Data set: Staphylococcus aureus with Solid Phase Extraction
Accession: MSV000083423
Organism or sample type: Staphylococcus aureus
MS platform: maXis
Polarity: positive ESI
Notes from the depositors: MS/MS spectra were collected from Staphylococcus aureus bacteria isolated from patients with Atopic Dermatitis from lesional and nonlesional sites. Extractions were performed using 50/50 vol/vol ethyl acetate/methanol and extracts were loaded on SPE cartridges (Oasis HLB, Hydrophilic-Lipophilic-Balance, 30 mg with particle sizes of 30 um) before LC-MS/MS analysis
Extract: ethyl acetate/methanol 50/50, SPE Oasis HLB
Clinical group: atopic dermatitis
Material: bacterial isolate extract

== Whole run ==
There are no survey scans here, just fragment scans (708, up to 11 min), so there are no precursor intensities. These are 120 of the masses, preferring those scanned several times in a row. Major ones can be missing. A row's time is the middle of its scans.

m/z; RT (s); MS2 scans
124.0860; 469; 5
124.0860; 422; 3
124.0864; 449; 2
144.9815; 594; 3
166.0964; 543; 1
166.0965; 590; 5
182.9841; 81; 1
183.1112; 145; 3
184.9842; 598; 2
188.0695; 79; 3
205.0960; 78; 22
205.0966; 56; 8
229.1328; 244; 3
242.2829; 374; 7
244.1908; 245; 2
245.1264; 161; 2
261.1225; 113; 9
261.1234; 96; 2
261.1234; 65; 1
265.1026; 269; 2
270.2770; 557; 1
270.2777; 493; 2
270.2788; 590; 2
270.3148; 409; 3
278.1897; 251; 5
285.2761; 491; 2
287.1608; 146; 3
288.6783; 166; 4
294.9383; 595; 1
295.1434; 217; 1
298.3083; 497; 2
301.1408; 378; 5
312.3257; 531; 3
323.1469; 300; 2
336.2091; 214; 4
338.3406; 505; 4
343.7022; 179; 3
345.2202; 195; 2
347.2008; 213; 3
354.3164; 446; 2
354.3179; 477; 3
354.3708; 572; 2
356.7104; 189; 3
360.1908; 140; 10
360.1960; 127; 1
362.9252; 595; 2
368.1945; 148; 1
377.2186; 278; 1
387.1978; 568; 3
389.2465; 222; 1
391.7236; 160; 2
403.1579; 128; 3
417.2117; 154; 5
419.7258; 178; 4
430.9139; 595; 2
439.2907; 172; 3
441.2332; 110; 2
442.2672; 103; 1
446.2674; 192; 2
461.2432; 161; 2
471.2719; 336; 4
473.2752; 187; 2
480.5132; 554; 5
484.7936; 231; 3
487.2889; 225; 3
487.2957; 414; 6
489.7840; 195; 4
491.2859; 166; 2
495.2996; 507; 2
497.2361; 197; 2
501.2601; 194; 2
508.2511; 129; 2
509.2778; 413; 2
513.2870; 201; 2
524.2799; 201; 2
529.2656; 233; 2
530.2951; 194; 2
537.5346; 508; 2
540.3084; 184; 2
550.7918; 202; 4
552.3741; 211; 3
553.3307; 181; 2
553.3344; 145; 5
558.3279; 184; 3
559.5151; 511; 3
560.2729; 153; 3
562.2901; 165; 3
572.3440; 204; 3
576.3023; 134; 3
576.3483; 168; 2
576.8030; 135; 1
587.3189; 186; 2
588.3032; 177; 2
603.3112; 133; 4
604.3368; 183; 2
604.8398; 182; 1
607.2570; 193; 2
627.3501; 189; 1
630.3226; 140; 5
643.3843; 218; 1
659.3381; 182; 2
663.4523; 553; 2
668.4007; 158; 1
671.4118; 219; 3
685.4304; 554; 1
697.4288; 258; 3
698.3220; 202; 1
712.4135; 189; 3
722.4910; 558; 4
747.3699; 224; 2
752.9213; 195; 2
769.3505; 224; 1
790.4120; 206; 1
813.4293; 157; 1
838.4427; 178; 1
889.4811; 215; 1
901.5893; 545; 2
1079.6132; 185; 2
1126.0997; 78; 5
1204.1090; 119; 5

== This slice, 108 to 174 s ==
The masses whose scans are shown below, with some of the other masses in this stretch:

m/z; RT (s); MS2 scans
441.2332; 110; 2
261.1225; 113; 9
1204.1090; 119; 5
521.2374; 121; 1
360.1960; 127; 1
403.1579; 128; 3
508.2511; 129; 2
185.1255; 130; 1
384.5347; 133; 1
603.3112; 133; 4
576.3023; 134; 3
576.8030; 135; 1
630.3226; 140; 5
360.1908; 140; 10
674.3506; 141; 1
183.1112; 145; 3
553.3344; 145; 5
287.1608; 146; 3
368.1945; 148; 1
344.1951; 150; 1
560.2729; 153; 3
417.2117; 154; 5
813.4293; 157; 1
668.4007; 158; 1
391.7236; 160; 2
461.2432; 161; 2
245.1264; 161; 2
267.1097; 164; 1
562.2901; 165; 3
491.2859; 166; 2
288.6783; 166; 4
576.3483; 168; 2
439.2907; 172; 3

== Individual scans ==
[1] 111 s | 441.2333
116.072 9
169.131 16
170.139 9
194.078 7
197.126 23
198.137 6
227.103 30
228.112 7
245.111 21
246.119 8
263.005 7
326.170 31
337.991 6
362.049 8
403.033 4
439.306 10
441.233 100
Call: Ion C20H33N4O7+, likely [M+H]+ of C20H32N4O7; structure open.
Fragment ions: m/z 441.233 precursor; m/z 326.170 C15H24N3O5+; m/z 228.112 C13H14N3O+; m/z 227.103 C10H15N2O4+; m/z 197.126 C10H17N2O2+; m/z 169.131 C9H17N2O+; m/z 116.072 C5H10NO2+
Chance of each structure for C20H32N4O7 [M+H]+: 10% CC(C)C(NC(=O)C1CCCN1)C(=O)NC(CCC(=O)O)C(=O)N1CCCC1C(=O)O (in silico); 90% something else

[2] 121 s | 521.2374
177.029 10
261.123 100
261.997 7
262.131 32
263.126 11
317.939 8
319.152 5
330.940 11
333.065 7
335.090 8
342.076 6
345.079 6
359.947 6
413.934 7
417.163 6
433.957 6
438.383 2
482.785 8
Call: Composition C28H33N4O6+; not identified further.
Fragment ions: m/z 345.079 C15H13N4O6+; m/z 335.090 C20H15O5+; m/z 262.131 C17H16N3+; m/z 261.123 C14H17N2O3+; m/z 177.029 C8H5N2O3+

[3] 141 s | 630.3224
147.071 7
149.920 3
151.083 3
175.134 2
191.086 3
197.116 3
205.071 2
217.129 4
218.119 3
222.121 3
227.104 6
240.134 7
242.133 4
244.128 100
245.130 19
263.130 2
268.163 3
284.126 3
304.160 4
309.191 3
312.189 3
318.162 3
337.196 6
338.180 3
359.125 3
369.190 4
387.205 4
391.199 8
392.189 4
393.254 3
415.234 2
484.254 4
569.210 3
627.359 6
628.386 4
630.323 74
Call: Ion C30H44N7O8+, likely [M+H]+ of C30H43N7O8; structure open. Likely class: Polypeptides.
Fragment ions: m/z 630.323 precursor; m/z 240.134 C11H18N3O3+; m/z 217.129 C8H17N4O3+
Chance of each structure for C30H43N7O8 [M+H]+: 23% NCCCCC(NC(=O)C1CCC(=O)N1)C(=O)NC(Cc1ccccc1)C(=O)N1CCCC1C(=O)NC(CCC(N)=O)C(=O)O (in silico); 77% something else

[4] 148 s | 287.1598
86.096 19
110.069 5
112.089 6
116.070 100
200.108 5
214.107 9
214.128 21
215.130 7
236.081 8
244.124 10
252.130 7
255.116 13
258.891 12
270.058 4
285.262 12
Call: Ion C13H23N2O5+, likely [M+H]+ of C13H22N2O5; structure open. Likely class: Carboxylic acids and derivatives.
Fragment ions: m/z 214.107 C10H16NO4+ (loss of C3H7NO); m/z 116.070 C5H10NO2+; m/z 86.096 C5H12N+

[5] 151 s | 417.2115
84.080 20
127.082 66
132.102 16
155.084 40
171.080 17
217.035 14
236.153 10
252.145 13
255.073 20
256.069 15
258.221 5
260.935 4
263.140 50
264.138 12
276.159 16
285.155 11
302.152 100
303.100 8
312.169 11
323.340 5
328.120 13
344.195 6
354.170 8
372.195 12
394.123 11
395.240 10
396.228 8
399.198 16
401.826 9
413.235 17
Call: Mass differences fit H2O to 399.198. Fragments with one fitting formula: 84.080 C5H10N+. Often a marker: 84.080 (lysine or pipecolate immonium); isomers are possible.

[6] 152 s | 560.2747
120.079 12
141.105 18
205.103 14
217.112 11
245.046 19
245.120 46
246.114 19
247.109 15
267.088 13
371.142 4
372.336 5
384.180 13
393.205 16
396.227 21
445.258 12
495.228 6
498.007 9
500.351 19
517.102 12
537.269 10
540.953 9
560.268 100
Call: [M+H]+ of C27H37N5O8; a weak lead is CC(N)C(=O)N1CCCC1C(=O)NC(Cc1ccccc1)C(=O)N1CCCC1C(=O)NC(CCC(=O)O)C(=O)O or something close to it. This scan alone may not settle the call.
Fragment ions: m/z 560.268 precursor; m/z 396.227 C23H30N3O3+; m/z 384.180 C22H26NO5+; m/z 371.142 C16H23N2O8+; m/z 120.079 C8H10N+

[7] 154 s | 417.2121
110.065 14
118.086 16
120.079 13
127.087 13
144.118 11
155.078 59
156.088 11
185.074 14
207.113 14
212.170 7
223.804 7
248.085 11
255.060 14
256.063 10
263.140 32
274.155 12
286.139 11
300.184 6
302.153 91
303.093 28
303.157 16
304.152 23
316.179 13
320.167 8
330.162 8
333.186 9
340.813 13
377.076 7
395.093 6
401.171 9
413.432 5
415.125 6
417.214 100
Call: Ion C21H29N4O5+, likely [M+H]+ of C21H28N4O5; structure open. Likely class: Polypeptides. This scan alone may not settle the call.
Fragment ions: m/z 417.214 precursor; m/z 304.152 C17H22NO4+; m/z 286.139 C12H20N3O5+; m/z 274.155 C15H20N3O2+; m/z 207.113 C11H15N2O2+; m/z 127.087 C6H11N2O+; m/z 120.079 C8H10N+; m/z 118.086 C5H12NO2+
Chance of each structure for C21H28N4O5 [M+H]+: 14% NCC(=O)N1CCCC1C(=O)NC(Cc1ccccc1)C(=O)N1CCCC1C(=O)O (in silico); 86% something else

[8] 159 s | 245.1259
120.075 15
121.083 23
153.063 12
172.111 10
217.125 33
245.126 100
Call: Composition C14H17N2O2+; not identified further. This scan alone may not settle the call.

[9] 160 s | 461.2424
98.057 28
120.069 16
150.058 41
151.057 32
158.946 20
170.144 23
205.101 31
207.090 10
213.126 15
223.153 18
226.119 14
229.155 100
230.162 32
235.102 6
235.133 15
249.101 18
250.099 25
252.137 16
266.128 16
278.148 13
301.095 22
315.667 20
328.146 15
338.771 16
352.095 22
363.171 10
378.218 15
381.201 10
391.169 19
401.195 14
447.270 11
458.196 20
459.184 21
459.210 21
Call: Ion C20H37N4O6S+, likely [M+H]+ of C20H36N4O6S; structure open. Likely class: Carboxylic acids and derivatives. This scan alone may not settle the call.
Fragment ions: m/z 301.095 C11H17N4O4S+; m/z 278.148 C14H20N3O3+; m/z 229.155 C11H21N2O3+; m/z 213.126 C15H17O+; m/z 151.057 C9H11S+; m/z 150.058 C5H12NO2S+
Chance of each structure for C20H36N4O6S [M+H]+: 10% CCC(C)C(NC(=O)C1CCCN1C(=O)C(CCSC)NC(=O)C(N)C(C)O)C(=O)O (in silico); 5% CSCCC(NC(=O)C(N)C(C)O)C(=O)N1CCCC1C(=O)NC(CC(C)C)C(=O)O (in silico); 85% something else

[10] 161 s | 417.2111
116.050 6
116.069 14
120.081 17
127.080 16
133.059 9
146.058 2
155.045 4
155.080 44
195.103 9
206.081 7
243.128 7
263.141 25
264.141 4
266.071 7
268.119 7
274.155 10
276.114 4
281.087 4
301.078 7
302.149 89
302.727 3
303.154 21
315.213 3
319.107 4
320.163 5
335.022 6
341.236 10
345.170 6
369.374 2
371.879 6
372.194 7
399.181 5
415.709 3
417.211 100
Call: Ion C21H29N4O5+, likely [M+H]+ of C21H28N4O5; structure open. Likely class: Polypeptides. This scan alone may not settle the call.
Fragment ions: m/z 417.211 precursor; m/z 372.194 C20H26N3O4+ (loss of CH3NO); m/z 302.149 C16H20N3O3+; m/z 301.078 C15H13N2O5+; m/z 281.087 C11H13N4O5+; m/z 274.155 C15H20N3O2+; m/z 263.141 C19H19O+; m/z 206.081 C11H12NO3+; m/z 155.080 C7H11N2O2+; m/z 155.045 C6H7N2O3+; m/z 133.059 C4H9N2O3+; m/z 120.081 C8H10N+; m/z 116.050 C8H6N+
Chance of each structure for C21H28N4O5 [M+H]+: 14% NCC(=O)N1CCCC1C(=O)NC(Cc1ccccc1)C(=O)N1CCCC1C(=O)O (in silico); 86% something else

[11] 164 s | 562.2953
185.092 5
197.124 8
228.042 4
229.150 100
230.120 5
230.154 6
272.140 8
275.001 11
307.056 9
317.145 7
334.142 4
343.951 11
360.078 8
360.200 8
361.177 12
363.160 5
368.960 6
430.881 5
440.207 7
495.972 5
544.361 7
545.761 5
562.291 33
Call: Ion C24H44N5O8S+, likely [M+H]+ of C24H43N5O8S; structure open. This scan alone may not settle the call.
Fragment ions: m/z 562.291 precursor; m/z 363.160 C15H27N2O6S+; m/z 334.142 C13H24N3O5S+; m/z 230.120 C11H20NO2S+; m/z 197.124 C5H17N4O4+; m/z 185.092 C8H13N2O3+

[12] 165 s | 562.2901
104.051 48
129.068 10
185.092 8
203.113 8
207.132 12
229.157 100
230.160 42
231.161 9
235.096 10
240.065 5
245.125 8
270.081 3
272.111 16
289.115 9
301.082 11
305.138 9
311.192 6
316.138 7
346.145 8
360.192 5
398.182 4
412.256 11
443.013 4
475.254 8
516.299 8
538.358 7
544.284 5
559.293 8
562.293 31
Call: Ion C24H44N5O8S+, likely [M+H]+ of C24H43N5O8S; structure open. This scan alone may not settle the call.
Fragment ions: m/z 562.293 precursor; m/z 544.284 C24H42N5O7S+ (loss of H2O); m/z 516.299 C23H42N5O8+ (loss of CH2S); m/z 245.125 C9H17N4O4+; m/z 229.157 C16H21O+; m/z 203.113 C7H15N4O3+; m/z 185.092 C8H13N2O3+; m/z 129.068 C10H9+

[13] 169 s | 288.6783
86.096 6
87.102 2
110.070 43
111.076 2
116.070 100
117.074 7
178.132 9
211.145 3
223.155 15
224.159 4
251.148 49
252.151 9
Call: Fragments with one fitting formula: 86.096 C5H12N+.

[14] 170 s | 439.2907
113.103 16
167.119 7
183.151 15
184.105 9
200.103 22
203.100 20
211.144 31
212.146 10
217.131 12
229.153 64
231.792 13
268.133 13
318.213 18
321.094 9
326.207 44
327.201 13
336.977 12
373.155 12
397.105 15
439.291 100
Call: Ion formula probably C22H39N4O5+.
Fragment ions: m/z 439.291 precursor; m/z 327.201 C15H27N4O4+; m/z 229.153 C11H21N2O3+; m/z 211.144 C11H19N2O2+; m/z 203.100 C8H15N2O4+; m/z 200.103 C8H14N3O3+; m/z 167.119 C9H15N2O+

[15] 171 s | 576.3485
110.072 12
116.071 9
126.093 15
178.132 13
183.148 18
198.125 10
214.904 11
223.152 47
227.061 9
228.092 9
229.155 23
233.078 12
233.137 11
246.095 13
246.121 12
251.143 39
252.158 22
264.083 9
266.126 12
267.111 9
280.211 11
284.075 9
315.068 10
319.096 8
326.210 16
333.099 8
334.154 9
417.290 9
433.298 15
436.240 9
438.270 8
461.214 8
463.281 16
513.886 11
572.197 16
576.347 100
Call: Ion C28H46N7O6+, likely [M+H]+ of C28H45N7O6; structure open. Likely class: Polypeptides. This scan alone may not settle the call.
Fragment ions: m/z 576.347 precursor; m/z 461.214 C21H29N6O6+; m/z 436.240 C22H34N3O6+; m/z 417.290 C21H41N2O6+; m/z 267.111 C16H15N2O2+; m/z 229.155 C11H21N2O3+; m/z 183.148 C10H19N2O+; m/z 178.132 C10H16N3+; m/z 116.071 C5H10NO2+

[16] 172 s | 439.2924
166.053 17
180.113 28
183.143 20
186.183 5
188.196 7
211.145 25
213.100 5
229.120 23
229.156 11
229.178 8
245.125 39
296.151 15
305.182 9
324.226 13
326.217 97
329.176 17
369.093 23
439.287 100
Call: Ion C22H39N4O5+, likely [M+H]+ of C22H38N4O5; structure open. Likely class: Polypeptides. This scan alone may not settle the call.
Fragment ions: m/z 439.287 precursor; m/z 324.226 C17H30N3O3+; m/z 296.151 C15H22NO5+; m/z 245.125 C9H17N4O4+; m/z 229.178 C13H25O3+; m/z 213.100 C13H13N2O+; m/z 186.183 C11H24NO+; m/z 180.113 C9H14N3O+
Chance of each structure for C22H38N4O5 [M+H]+: 6% CCC(C)C(N)C(=O)N1CCCC1C(=O)NC(CC(C)C)C(=O)N1CCCC1C(=O)O (in silico); 5% CC(C)CC(N)C(=O)N1CCCC1C(=O)NC(CC(C)C)C(=O)N1CCCC1C(=O)O (in silico); 3% CCC(C)C(NC(=O)C1CCCN1C(=O)C(N)CC(C)C)C(=O)N1CCCC1C(=O)O (in silico); 86% something else

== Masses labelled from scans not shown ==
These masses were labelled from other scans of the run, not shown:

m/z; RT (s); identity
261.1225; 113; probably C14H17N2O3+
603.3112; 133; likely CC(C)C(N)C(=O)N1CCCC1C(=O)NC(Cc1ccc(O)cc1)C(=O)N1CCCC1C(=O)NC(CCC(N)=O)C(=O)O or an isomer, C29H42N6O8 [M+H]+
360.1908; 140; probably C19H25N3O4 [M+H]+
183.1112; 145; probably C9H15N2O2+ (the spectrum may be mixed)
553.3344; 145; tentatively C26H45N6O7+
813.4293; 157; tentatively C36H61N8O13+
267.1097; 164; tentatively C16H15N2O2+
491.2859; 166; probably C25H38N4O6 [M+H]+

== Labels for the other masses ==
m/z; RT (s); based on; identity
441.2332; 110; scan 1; probably C20H32N4O7 [M+H]+
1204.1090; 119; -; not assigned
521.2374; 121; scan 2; C28H33N4O6+
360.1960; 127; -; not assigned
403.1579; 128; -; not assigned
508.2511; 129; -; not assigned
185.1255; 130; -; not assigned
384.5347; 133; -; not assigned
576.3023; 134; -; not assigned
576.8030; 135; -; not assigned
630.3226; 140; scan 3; probably C30H43N7O8 [M+H]+
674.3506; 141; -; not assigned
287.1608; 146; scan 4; probably C13H22N2O5 [M+H]+
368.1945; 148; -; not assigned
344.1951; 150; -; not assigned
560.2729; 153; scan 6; tentatively CC(N)C(=O)N1CCCC1C(=O)NC(Cc1ccccc1)C(=O)N1CCCC1C(=O)NC(CCC(=O)O)C(=O)O or an isomer, C27H37N5O8 [M+H]+
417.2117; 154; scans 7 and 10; probably C21H28N4O5 [M+H]+
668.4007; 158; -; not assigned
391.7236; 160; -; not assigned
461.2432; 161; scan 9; probably C20H36N4O6S [M+H]+
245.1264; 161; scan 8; probably C14H17N2O2+
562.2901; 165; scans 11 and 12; probably C24H43N5O8S [M+H]+
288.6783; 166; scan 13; not assigned
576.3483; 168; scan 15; probably C28H45N7O6 [M+H]+
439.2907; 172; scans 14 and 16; probably C22H38N4O5 [M+H]+